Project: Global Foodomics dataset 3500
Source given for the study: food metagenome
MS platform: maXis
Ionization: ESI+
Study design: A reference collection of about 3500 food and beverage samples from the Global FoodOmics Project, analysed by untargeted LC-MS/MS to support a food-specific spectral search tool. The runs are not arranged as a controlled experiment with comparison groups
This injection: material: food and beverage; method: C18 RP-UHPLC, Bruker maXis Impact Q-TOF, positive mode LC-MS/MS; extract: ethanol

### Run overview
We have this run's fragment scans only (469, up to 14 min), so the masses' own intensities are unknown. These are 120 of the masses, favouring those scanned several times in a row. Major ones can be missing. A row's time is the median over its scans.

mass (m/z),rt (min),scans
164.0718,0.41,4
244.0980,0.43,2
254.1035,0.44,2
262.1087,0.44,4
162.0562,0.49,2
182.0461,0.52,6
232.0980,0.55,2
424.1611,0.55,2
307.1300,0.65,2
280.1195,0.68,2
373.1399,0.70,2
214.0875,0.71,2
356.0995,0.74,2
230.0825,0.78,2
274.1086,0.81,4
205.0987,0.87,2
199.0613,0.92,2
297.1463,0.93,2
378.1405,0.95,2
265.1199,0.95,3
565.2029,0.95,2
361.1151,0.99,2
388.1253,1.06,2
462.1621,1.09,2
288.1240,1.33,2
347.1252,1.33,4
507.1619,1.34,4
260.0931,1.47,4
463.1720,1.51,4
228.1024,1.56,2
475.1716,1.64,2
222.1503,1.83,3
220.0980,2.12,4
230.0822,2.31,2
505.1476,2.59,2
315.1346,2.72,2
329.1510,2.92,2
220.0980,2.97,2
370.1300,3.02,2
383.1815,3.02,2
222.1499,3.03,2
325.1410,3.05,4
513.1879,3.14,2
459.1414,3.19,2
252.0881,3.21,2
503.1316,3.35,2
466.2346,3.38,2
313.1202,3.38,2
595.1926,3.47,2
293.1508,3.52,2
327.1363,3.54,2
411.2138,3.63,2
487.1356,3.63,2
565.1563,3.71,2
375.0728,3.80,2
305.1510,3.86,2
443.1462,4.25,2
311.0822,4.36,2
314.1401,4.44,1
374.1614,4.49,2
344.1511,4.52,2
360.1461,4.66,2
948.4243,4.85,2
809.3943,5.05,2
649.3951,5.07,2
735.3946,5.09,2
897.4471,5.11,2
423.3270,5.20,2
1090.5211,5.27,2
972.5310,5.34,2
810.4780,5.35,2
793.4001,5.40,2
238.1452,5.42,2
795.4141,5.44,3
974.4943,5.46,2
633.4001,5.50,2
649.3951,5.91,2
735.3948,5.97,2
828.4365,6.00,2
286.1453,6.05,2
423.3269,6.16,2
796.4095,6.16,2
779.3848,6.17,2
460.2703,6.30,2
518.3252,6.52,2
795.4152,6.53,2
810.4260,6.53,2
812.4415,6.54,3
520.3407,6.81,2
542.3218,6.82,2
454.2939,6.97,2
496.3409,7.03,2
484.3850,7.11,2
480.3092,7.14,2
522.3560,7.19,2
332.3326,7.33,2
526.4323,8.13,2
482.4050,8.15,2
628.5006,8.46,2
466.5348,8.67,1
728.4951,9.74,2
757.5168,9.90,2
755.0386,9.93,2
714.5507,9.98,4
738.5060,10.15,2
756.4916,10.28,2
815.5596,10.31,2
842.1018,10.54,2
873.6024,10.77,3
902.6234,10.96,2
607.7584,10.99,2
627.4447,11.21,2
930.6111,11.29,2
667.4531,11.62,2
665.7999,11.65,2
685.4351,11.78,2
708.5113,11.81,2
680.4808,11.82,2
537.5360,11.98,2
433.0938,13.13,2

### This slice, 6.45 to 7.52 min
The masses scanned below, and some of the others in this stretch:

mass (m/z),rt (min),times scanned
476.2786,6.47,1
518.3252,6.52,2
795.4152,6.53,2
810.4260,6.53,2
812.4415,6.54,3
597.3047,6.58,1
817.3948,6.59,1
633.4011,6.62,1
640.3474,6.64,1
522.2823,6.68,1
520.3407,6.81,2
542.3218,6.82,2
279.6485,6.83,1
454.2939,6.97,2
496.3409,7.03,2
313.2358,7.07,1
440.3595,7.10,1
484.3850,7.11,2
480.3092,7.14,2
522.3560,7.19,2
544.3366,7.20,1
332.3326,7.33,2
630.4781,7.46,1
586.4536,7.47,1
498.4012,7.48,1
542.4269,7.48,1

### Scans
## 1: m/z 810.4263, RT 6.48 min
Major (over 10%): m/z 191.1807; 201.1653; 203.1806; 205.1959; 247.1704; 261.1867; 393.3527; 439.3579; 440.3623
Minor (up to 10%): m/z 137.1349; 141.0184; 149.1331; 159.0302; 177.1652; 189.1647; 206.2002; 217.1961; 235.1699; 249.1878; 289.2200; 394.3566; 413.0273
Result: Tentative composition C41H64NO15+. Confidence 0.62.
Peaks:
  137.1349 = C10H17+
  141.0184 = C6H5O4+
  149.1331 = C11H17+
  159.0302 = C6H7O5+
  177.1652 = C13H21+
  189.1647 = C14H21+
  191.1807 = C14H23+
  201.1653 = C15H21+
  203.1806 = C15H23+
  205.1959 = C15H25+
  217.1961 = C16H25+
  235.1699 = C15H23O2+
  247.1704 = C16H23O2+
  249.1878 = C16H25O2+
  261.1867 = C17H25O2+
  289.2200 = C19H29O2+
  393.3527 = C29H45+
  439.3579 = C30H47O2+
Ranked candidates for C41H60O15 [M+NH4]+:
  0.19 Betavulgaroside II, CC1(C)CCC2(C(=O)O)CCC3(C)C(=CCC4C5(C)CCC(OC6OC(C(=O)O)C7OC(O)(C(=O)O)C(OCC(=O)O)OC7C6O)C(C)(C)C5CCC43C)C2C1
  0.03 CC1(C)CCC2(C(=O)OC3OC(C(=O)O)C(O)C(O)C3O)CCC3(C)C(=CCC4C5(C)CCC(OC6OC(C(=O)O)C(=O)OC6O)C(C)(C)C5CCC43C)C2C1 (in silico)
  0.78 none of these

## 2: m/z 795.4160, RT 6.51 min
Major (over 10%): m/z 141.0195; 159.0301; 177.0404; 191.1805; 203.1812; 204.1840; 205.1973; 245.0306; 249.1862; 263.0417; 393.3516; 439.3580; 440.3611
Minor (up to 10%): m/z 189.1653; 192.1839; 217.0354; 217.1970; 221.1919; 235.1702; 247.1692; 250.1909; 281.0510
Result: [M+H]+ of C41H62O15; a weak lead is Betavulgaroside IV, CC1(C)CCC2(C(=O)O)CCC3(C)C(=CCC4C5(C)CCC(OC6OC(C(=O)O)C(O)C(OC(OCC(=O)O)C(O)C(=O)O)C6O)C(C)(C)C5CCC43C)C2C1 or something close to it. Confidence 0.52.
Peaks:
  141.0195 = C6H5O4+
  159.0301 = C6H7O5+
  177.0404 = C6H9O6+
  189.1653 = C14H21+
  191.1805 = C14H23+
  203.1812 = C15H23+
  205.1973 = C15H25+
  217.0354 = C8H9O7+
  217.1970 = C16H25+
  221.1919 = C15H25O+
  235.1702 = C15H23O2+
  245.0306 = C9H9O8+
  247.1692 = C16H23O2+
  249.1862 = C16H25O2+
  263.0417 = C9H11O9+
  281.0510 = C9H13O10+
  393.3516 = C29H45+
  439.3580 = C30H47O2+
Ranked candidates for C41H62O15 [M+H]+:
  0.40 Betavulgaroside IV, CC1(C)CCC2(C(=O)O)CCC3(C)C(=CCC4C5(C)CCC(OC6OC(C(=O)O)C(O)C(OC(OCC(=O)O)C(O)C(=O)O)C6O)C(C)(C)C5CCC43C)C2C1
  0.60 none of these

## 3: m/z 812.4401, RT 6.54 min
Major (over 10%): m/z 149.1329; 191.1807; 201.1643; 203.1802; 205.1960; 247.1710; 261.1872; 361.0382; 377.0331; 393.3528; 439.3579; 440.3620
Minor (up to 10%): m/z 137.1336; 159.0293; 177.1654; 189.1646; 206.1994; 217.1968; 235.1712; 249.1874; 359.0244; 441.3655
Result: Elutes with scan 2, and together they fit one molecule, C41H62O15, as [M+H]+ there and [M+NH4]+ here. The ion is then C41H66NO15+.
Peaks:
  137.1336 = C10H17+
  149.1329 = C11H17+
  159.0293 = C6H7O5+
  177.1654 = C13H21+
  189.1646 = C14H21+
  191.1807 = C14H23+
  201.1643 = C15H21+
  203.1802 = C15H23+
  205.1960 = C15H25+
  217.1968 = C16H25+
  235.1712 = C15H23O2+
  247.1710 = C16H23O2+
  249.1874 = C16H25O2+
  261.1872 = C17H25O2+
  393.3528 = C29H45+
  439.3579 = C30H47O2+
Ranked candidates for C41H62O15 [M+NH4]+:
  0.48 Betavulgaroside IV, CC1(C)CCC2(C(=O)O)CCC3(C)C(=CCC4C5(C)CCC(OC6OC(C(=O)O)C(O)C(OC(OCC(=O)O)C(O)C(=O)O)C6O)C(C)(C)C5CCC43C)C2C1
  0.09 CC1C(OC2OC(C(=O)O)C(O)C(O)C2OC2OC(C(=O)O)C(O)C(O)C2O)CCC2(C)C1CCC1(C)C2CC=C2C3CC(C)(C(=O)O)CCC3(C)CCC21C
  0.43 none of these

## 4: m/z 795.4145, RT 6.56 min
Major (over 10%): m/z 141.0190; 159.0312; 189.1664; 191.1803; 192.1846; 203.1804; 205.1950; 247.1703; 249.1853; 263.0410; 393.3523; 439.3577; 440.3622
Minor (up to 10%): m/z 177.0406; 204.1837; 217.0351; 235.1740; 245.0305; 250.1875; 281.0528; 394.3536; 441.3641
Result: [M+H]+ of C41H62O15; a weak lead is Betavulgaroside IV, CC1(C)CCC2(C(=O)O)CCC3(C)C(=CCC4C5(C)CCC(OC6OC(C(=O)O)C(O)C(OC(OCC(=O)O)C(O)C(=O)O)C6O)C(C)(C)C5CCC43C)C2C1 or something close to it. Confidence 0.52.
Peaks:
  141.0190 = C6H5O4+
  159.0312 = C6H7O5+
  177.0406 = C6H9O6+
  189.1664 = C14H21+
  191.1803 = C14H23+
  203.1804 = C15H23+
  205.1950 = C15H25+
  217.0351 = C8H9O7+
  245.0305 = C9H9O8+
  247.1703 = C16H23O2+
  249.1853 = C16H25O2+
  263.0410 = C9H11O9+
  281.0528 = C9H13O10+
  393.3523 = C29H45+
  439.3577 = C30H47O2+
Ranked candidates for C41H62O15 [M+H]+:
  0.40 Betavulgaroside IV, CC1(C)CCC2(C(=O)O)CCC3(C)C(=CCC4C5(C)CCC(OC6OC(C(=O)O)C(O)C(OC(OCC(=O)O)C(O)C(=O)O)C6O)C(C)(C)C5CCC43C)C2C1
  0.60 none of these

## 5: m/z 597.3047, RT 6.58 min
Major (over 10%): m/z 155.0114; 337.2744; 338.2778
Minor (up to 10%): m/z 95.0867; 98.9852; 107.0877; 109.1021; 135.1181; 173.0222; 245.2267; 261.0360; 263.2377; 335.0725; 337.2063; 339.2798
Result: A weak lead: LPI 18:2, C27H49O12P, [M+H]+. Confidence 0.67.
Peaks:
  95.0867 = C7H11+
  155.0114 = C3H8O5P+
  173.0222 = C3H10O6P+
  335.0725 = C9H20O11P+
  337.2744 = C21H37O3+

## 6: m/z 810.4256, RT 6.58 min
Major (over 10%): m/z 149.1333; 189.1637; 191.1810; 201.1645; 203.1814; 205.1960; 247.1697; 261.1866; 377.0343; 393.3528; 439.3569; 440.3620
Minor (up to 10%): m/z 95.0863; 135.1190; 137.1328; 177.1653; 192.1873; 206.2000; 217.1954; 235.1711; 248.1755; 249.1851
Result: Tentative composition C41H64NO15+. Confidence 0.62.
Peaks:
  95.0863 = C7H11+
  135.1190 = C10H15+
  137.1328 = C10H17+
  149.1333 = C11H17+
  177.1653 = C13H21+
  189.1637 = C14H21+
  191.1810 = C14H23+
  201.1645 = C15H21+
  203.1814 = C15H23+
  205.1960 = C15H25+
  217.1954 = C16H25+
  235.1711 = C15H23O2+
  247.1697 = C16H23O2+
  249.1851 = C16H25O2+
  261.1866 = C17H25O2+
  393.3528 = C29H45+
  439.3569 = C30H47O2+
Ranked candidates for C41H60O15 [M+NH4]+:
  0.19 Betavulgaroside II, CC1(C)CCC2(C(=O)O)CCC3(C)C(=CCC4C5(C)CCC(OC6OC(C(=O)O)C7OC(O)(C(=O)O)C(OCC(=O)O)OC7C6O)C(C)(C)C5CCC43C)C2C1
  0.03 CC1(C)CCC2(C(=O)OC3OC(C(=O)O)C(O)C(O)C3O)CCC3(C)C(=CCC4C5(C)CCC(OC6OC(C(=O)O)C(=O)OC6O)C(C)(C)C5CCC43C)C2C1 (in silico)
  0.78 none of these

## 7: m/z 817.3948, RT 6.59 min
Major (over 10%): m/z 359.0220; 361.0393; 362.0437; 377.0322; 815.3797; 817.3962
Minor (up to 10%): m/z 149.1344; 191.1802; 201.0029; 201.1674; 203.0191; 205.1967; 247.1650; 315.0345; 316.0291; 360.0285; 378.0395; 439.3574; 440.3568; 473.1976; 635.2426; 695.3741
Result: Elutes with scan 2, and the two masses fit one molecule, C41H62O15, as [M+H]+ there and [M+Na]+ here. That would make the ion C41H62NaO15+.
Peaks:
  149.1344 = C11H17+
  201.1674 = C15H21+
  473.1976 = C20H34NaO11+
  817.3962 = precursor

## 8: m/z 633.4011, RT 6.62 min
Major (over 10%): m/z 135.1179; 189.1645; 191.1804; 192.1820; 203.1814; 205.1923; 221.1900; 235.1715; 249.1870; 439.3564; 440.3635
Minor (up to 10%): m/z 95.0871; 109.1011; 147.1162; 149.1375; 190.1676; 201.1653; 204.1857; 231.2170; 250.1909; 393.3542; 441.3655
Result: Likely Calenduloside E, CC1(C)CCC2(C(=O)O)CCC3(C)C(=CCC4C5(C)CCC(OC6OC(C(=O)O)C(O)C(O)C6O)C(C)(C)C5CCC43C)C2C1 or a close isomer (C36H56O9, [M+H]+). Confidence 0.78. Likely class: Prenol lipids.
Peaks:
  95.0871 = C7H11+
  109.1011 = C8H13+
  135.1179 = C10H15+
  147.1162 = C11H15+
  189.1645 = C14H21+
  191.1804 = C14H23+
  201.1653 = C15H21+
  203.1814 = C15H23+
  221.1900 = C15H25O+
  235.1715 = C15H23O2+
  249.1870 = C16H25O2+
  393.3542 = C29H45+
  439.3564 = C30H47O2+

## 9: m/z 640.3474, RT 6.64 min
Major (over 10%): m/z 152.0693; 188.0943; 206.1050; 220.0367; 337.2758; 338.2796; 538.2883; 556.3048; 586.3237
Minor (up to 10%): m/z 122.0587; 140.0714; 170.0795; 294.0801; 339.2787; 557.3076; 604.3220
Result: Likely formula C29H54NO12P ([M+H]+, ion C29H55NO12P+). Confidence 0.98. Likely class: Glycerophospholipids.
Peaks:
  140.0714 = C7H10NO2+
  188.0943 = C8H14NO4+
  206.1050 = C8H16NO5+
  220.0367 = C7H11NO5P+
  294.0801 = C17H12NO4+
  337.2758 = C21H37O3+
  556.3048 = C28H47NO8P+
  604.3220 = C29H51NO10P+
Ranked candidates for C29H54NO12P [M+H]+:
  0.44 CCCCCC=CCC=CCCCCCCCC(=O)OCC(O)COP(=O)(O)OCCNCC1(O)OCC(O)C(O)C1O
  0.27 CCCCCC=CCC=CCCCCCCCC(=O)OC(CO)COP(=O)(O)OCCNCC1(O)OCC(O)C(O)C1O
  0.06 Hexosyl LPE 18:2, CCCCCC=CCC=CCCCCCCCC(=O)OC(CO)COP(=O)(O)OCCNC1OC(CO)C(O)C(O)C1O
  0.23 none of these

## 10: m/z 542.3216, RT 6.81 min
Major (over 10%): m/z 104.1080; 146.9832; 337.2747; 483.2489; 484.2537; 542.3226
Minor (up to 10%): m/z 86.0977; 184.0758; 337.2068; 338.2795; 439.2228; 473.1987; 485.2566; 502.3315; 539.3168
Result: Likely formula C26H50NO7P ([M+Na]+, ion C26H50NNaO7P+). Confidence 0.99. Likely class: Glycerophospholipids.
Peaks:
  104.1080 = C5H14NO+
  146.9832 = C2H5NaO4P+
  483.2489 = C23H41NaO7P+
  542.3226 = precursor

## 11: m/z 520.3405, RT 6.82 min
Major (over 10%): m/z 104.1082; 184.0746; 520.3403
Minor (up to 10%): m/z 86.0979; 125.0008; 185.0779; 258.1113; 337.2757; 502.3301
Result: Appears at about the same time as scan 10, and together they fit one molecule, C26H50NO7P, as [M+Na]+ there and [M+H]+ here. [M+H]+ of LPC 18:2, C26H50NO7P (rule-based lipid annotation).
Peaks:
  104.1082 = C5H14NO+
  125.0008 = C2H6O4P+
  184.0746 = C5H15NO4P+
  502.3301 = C26H49NO6P+
  520.3403 = precursor

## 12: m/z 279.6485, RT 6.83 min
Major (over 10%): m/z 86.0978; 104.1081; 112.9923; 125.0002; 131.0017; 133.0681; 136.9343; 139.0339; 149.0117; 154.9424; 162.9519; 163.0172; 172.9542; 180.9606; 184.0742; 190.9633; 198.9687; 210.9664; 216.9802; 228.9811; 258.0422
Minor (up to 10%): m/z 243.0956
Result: Likely inorganic or metal-containing ion. A better scan would help confirm this. Confidence 0.74.

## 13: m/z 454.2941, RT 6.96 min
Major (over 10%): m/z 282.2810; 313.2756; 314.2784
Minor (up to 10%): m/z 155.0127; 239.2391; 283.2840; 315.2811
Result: Lipid: LPE 16:0 (C21H44NO7P, [M+H]+).
Peaks:
  282.2810 = C18H36NO+
  313.2756 = C19H37O3+

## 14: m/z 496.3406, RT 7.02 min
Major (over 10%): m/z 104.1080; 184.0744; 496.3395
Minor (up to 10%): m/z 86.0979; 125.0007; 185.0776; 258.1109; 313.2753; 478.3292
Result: lysophosphatidylcholine; LPC 16:0; C24H50NO7P; [M+H]+.
Peaks:
  104.1080 = C5H14NO+
  125.0007 = C2H6O4P+
  184.0744 = C5H15NO4P+
  313.2753 = C19H37O3+
  478.3292 = C24H49NO6P+
  496.3395 = precursor

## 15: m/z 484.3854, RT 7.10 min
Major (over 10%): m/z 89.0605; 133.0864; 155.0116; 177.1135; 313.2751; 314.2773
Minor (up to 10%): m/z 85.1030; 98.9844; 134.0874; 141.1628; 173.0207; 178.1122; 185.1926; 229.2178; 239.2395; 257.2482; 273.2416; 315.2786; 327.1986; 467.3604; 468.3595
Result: Likely formula C24H50O8 ([M+NH4]+, ion C24H54NO8+). Some main peaks are unassigned, so the spectrum may be mixed.

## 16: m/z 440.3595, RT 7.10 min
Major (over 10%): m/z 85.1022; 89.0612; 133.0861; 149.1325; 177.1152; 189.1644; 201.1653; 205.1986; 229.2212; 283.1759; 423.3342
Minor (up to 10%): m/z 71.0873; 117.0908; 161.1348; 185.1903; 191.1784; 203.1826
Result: Likely formula C22H46O7 ([M+NH4]+, ion C22H50NO7+). Confidence 0.94. Likely class: Organooxygen compounds.
Peaks:
  71.0873 = C5H11+
  85.1022 = C6H13+
  89.0612 = C4H9O2+
  117.0908 = C6H13O2+
  133.0861 = C6H13O3+
  149.1325 = C11H17+
  161.1348 = C12H17+
  177.1152 = C8H17O4+
  185.1903 = C12H25O+
  189.1644 = C14H21+
  201.1653 = C15H21+
  203.1826 = C15H23+
  205.1986 = C15H25+
  283.1759 = C12H27O7+
  423.3342 = C22H47O7+
Ranked candidates for C22H46O7 [M+NH4]+:
  0.45 CCCCCCCCCCOCCOCCOCCOCCOCCOCCO
  0.06 CC(C)CCCCCCCOCCOCCOCCOCCOCCOCCO
  0.49 none of these

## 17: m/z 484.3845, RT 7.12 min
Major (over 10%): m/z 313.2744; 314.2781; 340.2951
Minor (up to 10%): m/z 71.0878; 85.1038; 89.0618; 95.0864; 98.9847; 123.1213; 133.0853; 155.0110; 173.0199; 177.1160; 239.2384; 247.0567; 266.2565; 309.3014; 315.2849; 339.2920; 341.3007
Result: Likely formula C24H50O8 ([M+NH4]+, ion C24H54NO8+). Some main peaks are unassigned, so the spectrum may be mixed.

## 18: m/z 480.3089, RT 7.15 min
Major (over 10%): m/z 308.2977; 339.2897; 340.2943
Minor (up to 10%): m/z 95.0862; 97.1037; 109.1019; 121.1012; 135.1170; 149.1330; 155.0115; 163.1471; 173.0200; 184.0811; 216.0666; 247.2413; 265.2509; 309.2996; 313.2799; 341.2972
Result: Level 3: LPE 18:1 | C23H46NO7P | [M+H]+.
Peaks:
  135.1170 = C10H15+
  155.0115 = C3H8O5P+
  308.2977 = C20H38NO+
  339.2897 = C21H39O3+

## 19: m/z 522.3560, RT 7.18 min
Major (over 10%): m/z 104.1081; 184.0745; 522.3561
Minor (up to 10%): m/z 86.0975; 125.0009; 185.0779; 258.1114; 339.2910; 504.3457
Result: lysophosphatidylcholine; LPC 18:1; C26H52NO7P; [M+H]+.
Peaks:
  104.1081 = C5H14NO+
  125.0009 = C2H6O4P+
  184.0745 = C5H15NO4P+
  339.2910 = C21H39O3+
  504.3457 = C26H51NO6P+
  522.3561 = precursor

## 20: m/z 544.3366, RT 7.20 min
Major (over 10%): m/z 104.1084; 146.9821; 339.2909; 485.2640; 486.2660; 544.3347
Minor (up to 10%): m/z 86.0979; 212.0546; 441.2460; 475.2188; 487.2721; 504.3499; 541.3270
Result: Appears at about the same time as scan 19, and together they fit one molecule, C26H52NO7P, as [M+H]+ there and [M+Na]+ here. Tentative: LPC 18:1 (C26H52NO7P, [M+Na]+). Compound class: lysophosphatidylcholine.
Peaks:
  86.0979 = C5H12N+
  104.1084 = C5H14NO+
  146.9821 = C2H5NaO4P+
  485.2640 = C23H43NaO7P+

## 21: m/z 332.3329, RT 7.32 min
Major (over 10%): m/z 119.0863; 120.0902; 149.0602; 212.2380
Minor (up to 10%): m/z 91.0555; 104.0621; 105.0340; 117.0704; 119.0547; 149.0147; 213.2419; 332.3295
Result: Likely dodecyl-[(4-ethylphenyl)methyl]-dimethylazanium, CCCCCCCCCCCC[N+](C)(C)Cc1ccc(CC)cc1 or a close isomer (C23H42N, [M]+). Confidence 0.71. Likely class: Benzene and substituted derivatives.
Peaks:
  91.0555 = C7H7+
  117.0704 = C9H9+
  119.0863 = C9H11+
  212.2380 = C14H30N+

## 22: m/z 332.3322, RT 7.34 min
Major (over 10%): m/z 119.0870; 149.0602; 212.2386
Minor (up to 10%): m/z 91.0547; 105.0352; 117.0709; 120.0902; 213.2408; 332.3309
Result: Likely dodecyl-[(4-ethylphenyl)methyl]-dimethylazanium, CCCCCCCCCCCC[N+](C)(C)Cc1ccc(CC)cc1 or a close isomer (C23H42N, [M]+). Confidence 0.71. Likely class: Benzene and substituted derivatives.
Peaks:
  91.0547 = C7H7+
  117.0709 = C9H9+
  119.0870 = C9H11+
  212.2386 = C14H30N+
  332.3309 = precursor

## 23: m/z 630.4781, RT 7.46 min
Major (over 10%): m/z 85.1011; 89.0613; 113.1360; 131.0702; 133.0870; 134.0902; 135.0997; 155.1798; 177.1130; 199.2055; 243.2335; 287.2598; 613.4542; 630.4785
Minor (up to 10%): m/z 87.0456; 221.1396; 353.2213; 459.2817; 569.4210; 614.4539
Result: Likely formula C31H64O11 ([M+NH4]+, ion C31H68NO11+). Confidence 0.93. Likely class: Organooxygen compounds.
Peaks:
  85.1011 = C6H13+
  87.0456 = C4H7O2+
  89.0613 = C4H9O2+
  131.0702 = C6H11O3+
  133.0870 = C6H13O3+
  155.1798 = C11H23+
  177.1130 = C8H17O4+
  199.2055 = C13H27O+
  221.1396 = C10H21O5+
  243.2335 = C15H31O2+
  287.2598 = C17H35O3+
  459.2817 = C20H43O11+
  613.4542 = C31H65O11+
  614.4539 = C30H64NO11+
  630.4785 = precursor
Ranked candidates for C31H64O11 [M+NH4]+:
  0.48 CCCCCCCCCCCOCCOCCOCCOCCOCCOCCOCCOCCOCCOCCO
  0.52 none of these

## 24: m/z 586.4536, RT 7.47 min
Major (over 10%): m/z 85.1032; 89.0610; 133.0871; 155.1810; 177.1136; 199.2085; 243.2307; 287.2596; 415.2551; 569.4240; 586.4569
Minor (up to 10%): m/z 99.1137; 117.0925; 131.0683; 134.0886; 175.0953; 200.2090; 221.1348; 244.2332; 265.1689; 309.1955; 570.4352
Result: [M+NH4]+ of C29H60O10; a weak lead is CCCCCCCCCCCOCCOCCOCCOCCOCCOCCOCCOCCOCCO or something close to it. Confidence 0.68. Likely class: Organooxygen compounds.
Peaks:
  85.1032 = C6H13+
  89.0610 = C4H9O2+
  117.0925 = C6H13O2+
  133.0871 = C6H13O3+
  155.1810 = C11H23+
  177.1136 = C8H17O4+
  199.2085 = C13H27O+
  221.1348 = C17H17+
  287.2596 = C17H35O3+
  415.2551 = C18H39O10+
  569.4240 = C29H61O10+
  586.4569 = precursor

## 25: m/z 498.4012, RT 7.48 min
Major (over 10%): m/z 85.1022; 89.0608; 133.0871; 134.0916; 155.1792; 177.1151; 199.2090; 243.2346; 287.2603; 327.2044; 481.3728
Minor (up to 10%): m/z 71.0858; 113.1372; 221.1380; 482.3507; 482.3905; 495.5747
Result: [M+NH4]+ of C25H52O8; a weak lead is CCCCCCCCCCCOCCOCCOCCOCCOCCOCCOCCO or something close to it. Confidence 0.54. Likely class: Organooxygen compounds.
Peaks:
  71.0858 = C5H11+
  85.1022 = C6H13+
  89.0608 = C4H9O2+
  133.0871 = C6H13O3+
  155.1792 = C11H23+
  177.1151 = C8H17O4+
  199.2090 = C13H27O+
  221.1380 = C10H21O5+
  243.2346 = C15H31O2+
  327.2044 = C14H31O8+
  481.3728 = C25H53O8+

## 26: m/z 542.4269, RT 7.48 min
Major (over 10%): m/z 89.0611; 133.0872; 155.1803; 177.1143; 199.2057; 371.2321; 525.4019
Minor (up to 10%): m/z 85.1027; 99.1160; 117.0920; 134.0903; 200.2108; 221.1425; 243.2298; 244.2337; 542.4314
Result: Level 3: related to the [M+NH4]+ ion of Polidocanol, CCCCCCCCCCCCOCCOCCOCCOCCOCCOCCOCCOCCOCCO, with -C3H6O (-58.0419 Da). Ion C27H60NO9+, neutral C27H56O9. The scaffold is a hypothesis.
Peaks:
  85.1027 = C6H13+
  89.0611 = C4H9O2+
  99.1160 = C7H15+
  117.0920 = C6H13O2+
  133.0872 = C6H13O3+
  155.1803 = C11H23+
  177.1143 = C8H17O4+
  199.2057 = C13H27O+
  371.2321 = C16H35O9+
  525.4019 = C27H57O9+
  542.4314 = precursor

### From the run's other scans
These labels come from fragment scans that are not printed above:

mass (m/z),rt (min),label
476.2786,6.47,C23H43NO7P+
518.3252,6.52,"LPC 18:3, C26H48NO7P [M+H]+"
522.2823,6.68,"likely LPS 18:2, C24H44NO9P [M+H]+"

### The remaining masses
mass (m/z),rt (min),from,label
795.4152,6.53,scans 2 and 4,"tentatively Betavulgaroside IV or an isomer, C41H62O15 [M+H]+"
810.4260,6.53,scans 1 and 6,tentatively C41H64NO15+
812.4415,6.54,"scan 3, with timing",probably [M+NH4]+ of the molecule that gives 795.4152 (tentatively Betavulgaroside IV or an isomer)
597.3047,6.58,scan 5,"tentatively LPI 18:2, C27H49O12P [M+H]+"
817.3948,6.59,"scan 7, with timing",probably [M+Na]+ of the molecule that gives 795.4152 (tentatively Betavulgaroside IV or an isomer)
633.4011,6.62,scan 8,"likely Calenduloside E or an isomer, C36H56O9 [M+H]+"
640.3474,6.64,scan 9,probably C29H54NO12P [M+H]+
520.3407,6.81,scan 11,"LPC 18:2, C26H50NO7P [M+H]+"
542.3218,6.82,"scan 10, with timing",probably [M+Na]+ of the molecule that gives 520.3407 (LPC 18:2)
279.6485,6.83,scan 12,probably an inorganic or metal-containing ion
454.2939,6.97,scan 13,"LPE 16:0, C21H44NO7P [M+H]+"
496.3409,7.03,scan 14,"LPC 16:0, C24H50NO7P [M+H]+"
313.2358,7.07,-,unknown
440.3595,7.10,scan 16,probably C22H46O7 [M+NH4]+
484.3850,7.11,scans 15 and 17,probably C24H50O8 [M+NH4]+ (the spectrum may be mixed)
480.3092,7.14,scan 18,"LPE 18:1, C23H46NO7P [M+H]+"
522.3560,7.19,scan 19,"LPC 18:1, C26H52NO7P [M+H]+"
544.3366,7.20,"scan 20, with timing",probably [M+Na]+ of the molecule that gives 522.3560 (LPC 18:1)
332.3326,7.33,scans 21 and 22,"likely dodecyl-[(4-ethylphenyl)methyl]-dimethylazanium or an isomer, C23H42N [M]+, usually a lab contaminant"
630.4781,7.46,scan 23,probably C31H64O11 [M+NH4]+
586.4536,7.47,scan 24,"tentatively CCCCCCCCCCCOCCOCCOCCOCCOCCOCCOCCOCCOCCO or an isomer, C29H60O10 [M+NH4]+, usually a lab contaminant"
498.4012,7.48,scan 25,"tentatively CCCCCCCCCCCOCCOCCOCCOCCOCCOCCOCCO or an isomer, C25H52O8 [M+NH4]+, usually a lab contaminant"
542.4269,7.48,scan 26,probably C27H56O9 [M+NH4]+

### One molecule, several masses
- At 6.53 min, 3 masses probably come from one molecule, tentatively Betavulgaroside IV or an isomer (C41H62O15): 795.4152 [M+H]+, 817.3948 [M+Na]+ and 812.4415 [M+NH4]+.
- At 6.81 min, 2 masses probably come from one molecule, LPC 18:2 (C26H50NO7P): 520.3407 [M+H]+ and 542.3218 [M+Na]+.
- At 7.19 min, 2 masses probably come from one molecule, LPC 18:1 (C26H52NO7P): 522.3560 [M+H]+ and 544.3366 [M+Na]+.